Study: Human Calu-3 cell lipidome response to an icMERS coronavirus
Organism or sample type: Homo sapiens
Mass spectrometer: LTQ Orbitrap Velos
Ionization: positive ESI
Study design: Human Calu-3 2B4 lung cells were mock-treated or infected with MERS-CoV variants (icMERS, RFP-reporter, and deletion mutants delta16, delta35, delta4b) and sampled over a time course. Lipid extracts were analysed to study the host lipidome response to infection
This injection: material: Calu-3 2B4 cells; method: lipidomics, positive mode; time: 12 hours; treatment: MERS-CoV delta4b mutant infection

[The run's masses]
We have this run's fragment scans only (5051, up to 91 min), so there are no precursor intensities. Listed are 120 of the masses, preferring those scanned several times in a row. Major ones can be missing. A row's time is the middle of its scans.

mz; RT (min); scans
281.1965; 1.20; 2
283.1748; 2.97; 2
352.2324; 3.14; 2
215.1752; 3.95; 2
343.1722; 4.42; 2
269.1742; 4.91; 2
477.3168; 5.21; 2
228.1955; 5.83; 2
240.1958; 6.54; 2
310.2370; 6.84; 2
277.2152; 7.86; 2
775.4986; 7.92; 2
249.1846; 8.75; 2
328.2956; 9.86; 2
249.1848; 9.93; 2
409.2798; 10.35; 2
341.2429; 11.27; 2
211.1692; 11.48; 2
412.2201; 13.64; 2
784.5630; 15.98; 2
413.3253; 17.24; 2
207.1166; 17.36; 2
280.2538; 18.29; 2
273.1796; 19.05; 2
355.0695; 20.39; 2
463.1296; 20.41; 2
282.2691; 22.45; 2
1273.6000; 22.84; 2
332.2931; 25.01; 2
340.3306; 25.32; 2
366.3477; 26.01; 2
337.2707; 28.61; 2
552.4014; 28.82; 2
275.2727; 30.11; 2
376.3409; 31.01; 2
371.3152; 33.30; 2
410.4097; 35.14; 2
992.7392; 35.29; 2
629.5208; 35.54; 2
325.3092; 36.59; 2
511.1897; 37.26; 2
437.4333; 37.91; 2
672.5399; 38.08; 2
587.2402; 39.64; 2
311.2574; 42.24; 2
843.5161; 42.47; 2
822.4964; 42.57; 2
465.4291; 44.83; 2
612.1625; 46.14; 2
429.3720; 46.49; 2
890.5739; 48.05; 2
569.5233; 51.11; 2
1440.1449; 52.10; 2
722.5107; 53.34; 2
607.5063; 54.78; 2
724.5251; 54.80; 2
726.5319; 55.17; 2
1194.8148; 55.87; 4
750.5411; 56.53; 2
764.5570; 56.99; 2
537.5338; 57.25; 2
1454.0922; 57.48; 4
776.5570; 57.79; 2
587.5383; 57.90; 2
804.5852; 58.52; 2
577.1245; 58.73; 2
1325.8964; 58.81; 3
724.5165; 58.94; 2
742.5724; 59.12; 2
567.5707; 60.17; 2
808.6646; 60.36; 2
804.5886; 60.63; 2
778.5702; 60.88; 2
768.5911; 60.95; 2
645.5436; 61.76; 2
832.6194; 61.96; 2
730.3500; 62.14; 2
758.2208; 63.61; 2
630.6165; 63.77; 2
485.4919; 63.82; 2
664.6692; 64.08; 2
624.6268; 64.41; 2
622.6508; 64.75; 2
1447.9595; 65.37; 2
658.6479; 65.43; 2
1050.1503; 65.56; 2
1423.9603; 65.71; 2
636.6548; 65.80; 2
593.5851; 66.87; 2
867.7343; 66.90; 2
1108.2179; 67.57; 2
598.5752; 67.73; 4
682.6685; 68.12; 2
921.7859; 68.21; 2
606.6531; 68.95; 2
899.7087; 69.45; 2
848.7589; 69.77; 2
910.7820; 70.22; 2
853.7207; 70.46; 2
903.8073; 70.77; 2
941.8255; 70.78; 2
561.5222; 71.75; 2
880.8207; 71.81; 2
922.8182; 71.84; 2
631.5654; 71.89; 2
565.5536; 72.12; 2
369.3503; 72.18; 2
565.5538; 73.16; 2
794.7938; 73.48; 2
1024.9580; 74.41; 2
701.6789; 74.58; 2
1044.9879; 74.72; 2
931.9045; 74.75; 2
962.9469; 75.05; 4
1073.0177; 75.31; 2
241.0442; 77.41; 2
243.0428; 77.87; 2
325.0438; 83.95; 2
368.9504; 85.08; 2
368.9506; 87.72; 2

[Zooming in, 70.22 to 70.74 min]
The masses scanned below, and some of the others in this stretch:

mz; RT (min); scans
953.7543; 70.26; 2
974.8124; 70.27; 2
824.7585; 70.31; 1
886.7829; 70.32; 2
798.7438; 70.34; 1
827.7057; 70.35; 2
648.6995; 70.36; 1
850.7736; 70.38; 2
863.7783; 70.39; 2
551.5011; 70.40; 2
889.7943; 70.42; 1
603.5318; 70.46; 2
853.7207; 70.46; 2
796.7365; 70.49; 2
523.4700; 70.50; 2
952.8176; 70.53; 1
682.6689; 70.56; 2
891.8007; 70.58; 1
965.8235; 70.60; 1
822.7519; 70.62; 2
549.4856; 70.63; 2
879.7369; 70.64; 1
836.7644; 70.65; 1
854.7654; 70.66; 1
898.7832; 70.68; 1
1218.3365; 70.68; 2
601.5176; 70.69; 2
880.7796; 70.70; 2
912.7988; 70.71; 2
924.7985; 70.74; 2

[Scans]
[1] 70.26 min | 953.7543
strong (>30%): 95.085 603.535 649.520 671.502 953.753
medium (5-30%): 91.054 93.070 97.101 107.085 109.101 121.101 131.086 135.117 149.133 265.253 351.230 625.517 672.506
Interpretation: Ion formula probably C61H102NaO6+.
Assigned peaks: 953.753 = C61H102NaO6+ (precursor) | 625.517 = C39H70NaO4+ | 351.230 = C22H32NaO2+ | 265.253 = C18H33O+ | 149.133 = C11H17+ | 135.117 = C10H15+ | 131.086 = C10H11+ | 121.101 = C9H13+ | 109.101 = C8H13+ | 107.085 = C8H11+ | 97.101 = C7H13+ | 95.085 = C7H11+ | 93.070 = C7H9+ | 91.054 = C7H7+

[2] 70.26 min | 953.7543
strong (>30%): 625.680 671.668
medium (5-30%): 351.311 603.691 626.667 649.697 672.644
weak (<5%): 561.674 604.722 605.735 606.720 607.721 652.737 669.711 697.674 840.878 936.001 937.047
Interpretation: Ion formula probably C61H102NaO6+.
Assigned peaks: 672.644 = C45H84O3+• | 671.668 = C44H88NaO2+

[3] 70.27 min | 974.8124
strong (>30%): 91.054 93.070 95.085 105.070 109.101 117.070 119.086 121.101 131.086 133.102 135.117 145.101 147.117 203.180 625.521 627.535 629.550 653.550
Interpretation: triacylglycerol; TG 60:9; C63H104O6; [M+NH4]+.
Assigned peaks: 653.550 = C43H73O4+ | 629.550 = C41H73O4+ | 627.535 = C41H71O4+ | 625.521 = C41H69O4+ | 203.180 = C15H23+ | 147.117 = C11H15+ | 145.101 = C11H13+ | 135.117 = C10H15+ | 133.102 = C10H13+ | 131.086 = C10H11+ | 121.101 = C9H13+ | 119.086 = C9H11+ | 117.070 = C9H9+ | 109.101 = C8H13+ | 105.070 = C8H9+ | 95.085 = C7H11+ | 93.070 = C7H9+ | 91.054 = C7H7+

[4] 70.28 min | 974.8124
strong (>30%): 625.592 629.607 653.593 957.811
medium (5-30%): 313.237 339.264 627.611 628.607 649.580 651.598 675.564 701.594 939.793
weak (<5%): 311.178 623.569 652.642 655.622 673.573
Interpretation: Ion formula probably C63H108NO6+.
Assigned peaks: 655.622 = C41H83O5+ | 653.593 = C47H75N+• | 652.642 = C45H82NO+ | 629.607 = C39H81O5+ | 627.611 = C43H79O2+ | 625.592 = C43H77O2+ | 313.237 = C18H33O4+

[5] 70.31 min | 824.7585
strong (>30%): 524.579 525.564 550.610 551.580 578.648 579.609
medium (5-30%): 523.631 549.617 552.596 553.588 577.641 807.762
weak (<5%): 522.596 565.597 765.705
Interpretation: Ion formula probably C51H100NO6+. The selected precursor is its M+2 isotope peak.

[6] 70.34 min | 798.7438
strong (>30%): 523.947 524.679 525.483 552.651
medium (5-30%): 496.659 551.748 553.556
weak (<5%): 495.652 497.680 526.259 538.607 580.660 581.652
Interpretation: Ion formula probably C49H98NO6+. The selected precursor is its M+2 isotope peak.

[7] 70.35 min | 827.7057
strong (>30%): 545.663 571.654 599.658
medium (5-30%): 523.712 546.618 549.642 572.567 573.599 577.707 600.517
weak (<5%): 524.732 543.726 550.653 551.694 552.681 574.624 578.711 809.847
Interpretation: The ion is C51H96NaO6+. A better scan would help confirm this.

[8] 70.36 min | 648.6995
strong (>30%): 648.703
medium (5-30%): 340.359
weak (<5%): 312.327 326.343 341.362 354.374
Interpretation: Tentatively N-docosyldocosanamide, CCCCCCCCCCCCCCCCCCCCCCNC(=O)CCCCCCCCCCCCCCCCCCCCC or a related isomer (C44H89NO, [M+H]+).
Assigned peaks: 648.703 = C44H90NO+ (precursor) | 354.374 = C23H48NO+ | 340.359 = C22H46NO+ | 326.343 = C21H44NO+ | 312.327 = C20H42NO+

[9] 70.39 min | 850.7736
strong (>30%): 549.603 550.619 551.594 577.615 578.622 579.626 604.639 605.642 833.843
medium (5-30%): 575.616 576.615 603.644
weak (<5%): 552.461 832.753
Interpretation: Ion formula probably C53H102NO6+. The selected precursor is its M+2 isotope peak.

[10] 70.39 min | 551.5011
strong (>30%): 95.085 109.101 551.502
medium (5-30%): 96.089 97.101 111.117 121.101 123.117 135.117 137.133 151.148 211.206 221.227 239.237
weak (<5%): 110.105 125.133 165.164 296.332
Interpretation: Ion formula probably C35H67O4+. A better scan would help confirm this.
Assigned peaks: 551.502 = C35H67O4+ (precursor) | 239.237 = C16H31O+ | 221.227 = C16H29+ | 211.206 = C14H27O+ | 165.164 = C12H21+ | 151.148 = C11H19+ | 137.133 = C10H17+ | 135.117 = C10H15+ | 125.133 = C9H17+ | 123.117 = C9H15+ | 121.101 = C9H13+ | 111.117 = C8H15+ | 109.101 = C8H13+ | 97.101 = C7H13+ | 95.085 = C7H11+

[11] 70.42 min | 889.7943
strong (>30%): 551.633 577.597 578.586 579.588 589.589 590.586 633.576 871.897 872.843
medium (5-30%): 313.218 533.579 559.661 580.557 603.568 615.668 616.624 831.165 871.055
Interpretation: Ion formula probably C55H105N2O6+. Another ion of the same compound would help confirm this.

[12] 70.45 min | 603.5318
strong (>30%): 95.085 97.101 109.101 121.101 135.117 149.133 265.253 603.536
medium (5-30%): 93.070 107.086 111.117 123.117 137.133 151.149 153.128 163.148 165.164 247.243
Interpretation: The ion is C39H71O4+. Class: Glycerolipids.
Assigned peaks: 603.536 = C39H71O4+ (precursor) | 265.253 = C18H33O+ | 247.243 = C18H31+ | 165.164 = C12H21+ | 163.148 = C12H19+ | 153.128 = C10H17O+ | 151.149 = C11H19+ | 149.133 = C11H17+ | 137.133 = C10H17+ | 135.117 = C10H15+ | 123.117 = C9H15+ | 121.101 = C9H13+ | 111.117 = C8H15+ | 109.101 = C8H13+ | 107.086 = C8H11+ | 97.101 = C7H13+ | 95.085 = C7H11+ | 93.070 = C7H9+

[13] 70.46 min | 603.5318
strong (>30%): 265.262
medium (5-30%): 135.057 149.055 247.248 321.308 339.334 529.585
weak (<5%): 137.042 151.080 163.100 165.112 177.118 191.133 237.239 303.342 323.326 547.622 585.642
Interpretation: The ion is C39H71O4+. A better scan would help confirm this. Much of the strong signal is not assigned to this ion.

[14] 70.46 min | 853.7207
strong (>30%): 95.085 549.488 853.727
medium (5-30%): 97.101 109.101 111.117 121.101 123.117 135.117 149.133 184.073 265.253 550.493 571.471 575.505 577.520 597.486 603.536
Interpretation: Ion formula probably C53H98NaO6+.
Assigned peaks: 853.727 = C53H98NaO6+ (precursor) | 597.486 = C37H66NaO4+ | 575.505 = C37H67O4+ | 265.253 = C18H33O+ | 149.133 = C11H17+ | 135.117 = C10H15+ | 123.117 = C9H15+ | 121.101 = C9H13+ | 111.117 = C8H15+ | 109.101 = C8H13+ | 97.101 = C7H13+ | 95.085 = C7H11+

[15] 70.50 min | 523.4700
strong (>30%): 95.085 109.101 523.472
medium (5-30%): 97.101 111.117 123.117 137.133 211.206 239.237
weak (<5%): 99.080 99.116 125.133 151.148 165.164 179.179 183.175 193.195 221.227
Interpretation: The ion is C33H63O4+. Class: Glycerolipids.
Assigned peaks: 523.472 = C33H63O4+ (precursor) | 239.237 = C16H31O+ | 221.227 = C16H29+ | 211.206 = C14H27O+ | 193.195 = C14H25+ | 151.148 = C11H19+ | 137.133 = C10H17+ | 123.117 = C9H15+ | 111.117 = C8H15+ | 109.101 = C8H13+ | 97.101 = C7H13+ | 95.085 = C7H11+

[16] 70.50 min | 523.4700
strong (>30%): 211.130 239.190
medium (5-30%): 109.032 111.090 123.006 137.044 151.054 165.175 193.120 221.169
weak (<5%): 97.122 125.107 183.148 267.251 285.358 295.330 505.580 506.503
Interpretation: The ion is C33H63O4+. A better scan would help confirm this. Much of the strong signal is not assigned to this ion.

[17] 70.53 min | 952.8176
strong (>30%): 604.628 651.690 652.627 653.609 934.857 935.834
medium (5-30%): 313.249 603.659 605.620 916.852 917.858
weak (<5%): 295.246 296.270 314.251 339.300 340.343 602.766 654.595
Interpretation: Ion formula probably C61H108NO6+. The selected precursor is its M+2 isotope peak.

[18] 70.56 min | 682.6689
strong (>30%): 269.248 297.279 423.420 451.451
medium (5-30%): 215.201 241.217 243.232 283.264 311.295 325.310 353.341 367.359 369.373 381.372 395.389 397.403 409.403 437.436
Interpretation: C43H88NO4+; most likely C43H84O4 as [M+NH4]+. No structure assigned.
Assigned peaks: 451.451 = C30H59O2+ | 437.436 = C29H57O2+ | 423.420 = C28H55O2+ | 409.403 = C27H53O2+ | 395.389 = C26H51O2+ | 381.372 = C25H49O2+ | 369.373 = C24H49O2+ | 367.359 = C24H47O2+ | 353.341 = C23H45O2+ | 325.310 = C21H41O2+ | 311.295 = C20H39O2+ | 297.279 = C19H37O2+ | 283.264 = C18H35O2+ | 269.248 = C17H33O2+ | 243.232 = C15H31O2+ | 241.217 = C15H29O2+ | 215.201 = C13H27O2+

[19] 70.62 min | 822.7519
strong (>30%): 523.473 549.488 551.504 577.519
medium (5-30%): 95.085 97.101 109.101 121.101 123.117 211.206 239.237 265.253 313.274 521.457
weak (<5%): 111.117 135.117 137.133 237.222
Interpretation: triacylglycerol; TG 48:1; C51H96O6; [M+NH4]+.
Assigned peaks: 577.519 = C37H69O4+ | 551.504 = C35H67O4+ | 549.488 = C35H65O4+ | 523.473 = C33H63O4+ | 521.457 = C33H61O4+ | 313.274 = C19H37O3+ | 265.253 = C18H33O+ | 239.237 = C16H31O+ | 237.222 = C16H29O+ | 211.206 = C14H27O+ | 137.133 = C10H17+ | 135.117 = C10H15+ | 123.117 = C9H15+ | 121.101 = C9H13+ | 109.101 = C8H13+ | 97.101 = C7H13+ | 95.085 = C7H11+

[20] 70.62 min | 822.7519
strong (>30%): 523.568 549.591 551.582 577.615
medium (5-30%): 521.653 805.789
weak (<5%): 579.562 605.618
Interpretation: Ion formula probably C51H100NO6+. A better scan would help confirm this.

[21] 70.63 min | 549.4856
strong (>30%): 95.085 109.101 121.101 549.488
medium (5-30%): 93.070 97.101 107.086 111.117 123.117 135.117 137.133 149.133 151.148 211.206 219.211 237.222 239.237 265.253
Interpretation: The ion is C35H65O4+. Class: Glycerolipids.
Assigned peaks: 549.488 = C35H65O4+ (precursor) | 265.253 = C18H33O+ | 239.237 = C16H31O+ | 237.222 = C16H29O+ | 219.211 = C16H27+ | 211.206 = C14H27O+ | 151.148 = C11H19+ | 149.133 = C11H17+ | 137.133 = C10H17+ | 135.117 = C10H15+ | 123.117 = C9H15+ | 121.101 = C9H13+ | 111.117 = C8H15+ | 109.101 = C8H13+ | 107.086 = C8H11+ | 97.101 = C7H13+ | 95.085 = C7H11+ | 93.070 = C7H9+

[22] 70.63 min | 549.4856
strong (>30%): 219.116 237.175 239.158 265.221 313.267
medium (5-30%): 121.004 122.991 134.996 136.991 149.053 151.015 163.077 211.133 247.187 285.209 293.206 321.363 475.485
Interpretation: Ion formula probably C35H65O4+. A better scan would help confirm this. Much of the strong signal is not assigned to this ion.

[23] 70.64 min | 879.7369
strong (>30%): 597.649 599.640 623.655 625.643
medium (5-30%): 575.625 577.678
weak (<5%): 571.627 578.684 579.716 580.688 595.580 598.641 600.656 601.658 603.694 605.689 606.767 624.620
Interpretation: The ion is C55H100NaO6+. A better scan would help confirm this.

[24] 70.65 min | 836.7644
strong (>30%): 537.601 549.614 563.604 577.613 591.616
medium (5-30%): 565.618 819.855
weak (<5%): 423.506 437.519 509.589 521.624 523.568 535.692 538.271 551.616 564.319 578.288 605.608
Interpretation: Ion formula probably C52H102NO6+. A better scan would help confirm this.

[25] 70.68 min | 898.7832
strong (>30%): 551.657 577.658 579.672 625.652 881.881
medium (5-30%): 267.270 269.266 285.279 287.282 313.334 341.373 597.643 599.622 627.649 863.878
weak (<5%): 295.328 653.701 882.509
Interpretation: Ion formula probably C57H104NO6+. A better scan would help confirm this.

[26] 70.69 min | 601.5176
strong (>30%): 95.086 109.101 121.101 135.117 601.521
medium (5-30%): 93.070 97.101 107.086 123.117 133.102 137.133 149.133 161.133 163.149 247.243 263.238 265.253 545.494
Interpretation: Ion formula probably C39H69O4+.
Assigned peaks: 601.521 = C39H69O4+ (precursor) | 545.494 = C36H65O3+ (loss of C3H4O) | 265.253 = C18H33O+ | 263.238 = C18H31O+ | 247.243 = C18H31+ | 163.149 = C12H19+ | 161.133 = C12H17+ | 149.133 = C11H17+ | 137.133 = C10H17+ | 135.117 = C10H15+ | 133.102 = C10H13+ | 123.117 = C9H15+ | 121.101 = C9H13+ | 109.101 = C8H13+ | 107.086 = C8H11+ | 97.101 = C7H13+ | 95.086 = C7H11+ | 93.070 = C7H9+

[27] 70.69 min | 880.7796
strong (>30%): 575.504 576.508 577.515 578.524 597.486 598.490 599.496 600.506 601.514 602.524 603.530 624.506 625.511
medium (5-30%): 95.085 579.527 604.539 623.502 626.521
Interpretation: By mass alone: 95.085 C7H11+. No confident formula. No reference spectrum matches.

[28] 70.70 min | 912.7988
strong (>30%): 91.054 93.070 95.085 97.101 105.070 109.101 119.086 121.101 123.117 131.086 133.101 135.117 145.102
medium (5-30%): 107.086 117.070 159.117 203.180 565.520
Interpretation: Lipid: TG 55:5 (C58H102O6, [M+NH4]+).
Assigned peaks: 565.520 = C36H69O4+ | 203.180 = C15H23+ | 159.117 = C12H15+ | 145.102 = C11H13+ | 135.117 = C10H15+ | 133.101 = C10H13+ | 131.086 = C10H11+ | 123.117 = C9H15+ | 121.101 = C9H13+ | 119.086 = C9H11+ | 117.070 = C9H9+ | 109.101 = C8H13+ | 107.086 = C8H11+ | 105.070 = C8H9+ | 97.101 = C7H13+ | 95.085 = C7H11+ | 93.070 = C7H9+ | 91.054 = C7H7+

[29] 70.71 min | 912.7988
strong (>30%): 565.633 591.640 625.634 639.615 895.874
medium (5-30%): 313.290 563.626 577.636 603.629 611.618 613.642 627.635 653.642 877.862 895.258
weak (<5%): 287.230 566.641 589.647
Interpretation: Ion formula probably C58H106NO6+. A better scan would help confirm this.

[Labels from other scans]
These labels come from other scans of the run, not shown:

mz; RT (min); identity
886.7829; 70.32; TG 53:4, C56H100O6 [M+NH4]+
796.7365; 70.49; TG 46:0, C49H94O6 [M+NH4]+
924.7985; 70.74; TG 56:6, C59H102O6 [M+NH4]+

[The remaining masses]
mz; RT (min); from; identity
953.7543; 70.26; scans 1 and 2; tentatively C61H102NaO6+
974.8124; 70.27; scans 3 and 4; TG 60:9, C63H104O6 [M+NH4]+
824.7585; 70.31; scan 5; perhaps an isotope peak of C51H100NO6+
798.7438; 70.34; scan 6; perhaps an isotope peak of C49H98NO6+
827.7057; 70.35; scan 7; probably C51H96NaO6+
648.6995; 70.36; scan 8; tentatively N-docosyldocosanamide or an isomer, C44H89NO [M+H]+
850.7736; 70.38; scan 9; perhaps an isotope peak of C53H102NO6+
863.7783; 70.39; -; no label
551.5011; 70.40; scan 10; tentatively C35H67O4+
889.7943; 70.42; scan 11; tentatively C55H105N2O6+
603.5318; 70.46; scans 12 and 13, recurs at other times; C39H71O4+ (perhaps background, or a peak's tail)
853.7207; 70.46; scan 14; tentatively C53H98NaO6+
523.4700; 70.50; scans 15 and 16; C33H63O4+
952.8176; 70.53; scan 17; perhaps an isotope peak of C61H108NO6+
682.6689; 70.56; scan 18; probably C43H84O4 [M+NH4]+
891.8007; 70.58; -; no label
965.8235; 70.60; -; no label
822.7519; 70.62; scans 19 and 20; TG 48:1, C51H96O6 [M+NH4]+
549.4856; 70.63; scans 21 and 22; C35H65O4+
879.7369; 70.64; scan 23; probably C55H100NaO6+
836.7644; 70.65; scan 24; tentatively C52H102NO6+
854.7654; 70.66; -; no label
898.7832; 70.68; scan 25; tentatively C57H104NO6+
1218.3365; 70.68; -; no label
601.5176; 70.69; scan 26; tentatively C39H69O4+
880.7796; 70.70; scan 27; no label
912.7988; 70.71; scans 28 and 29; TG 55:5, C58H102O6 [M+NH4]+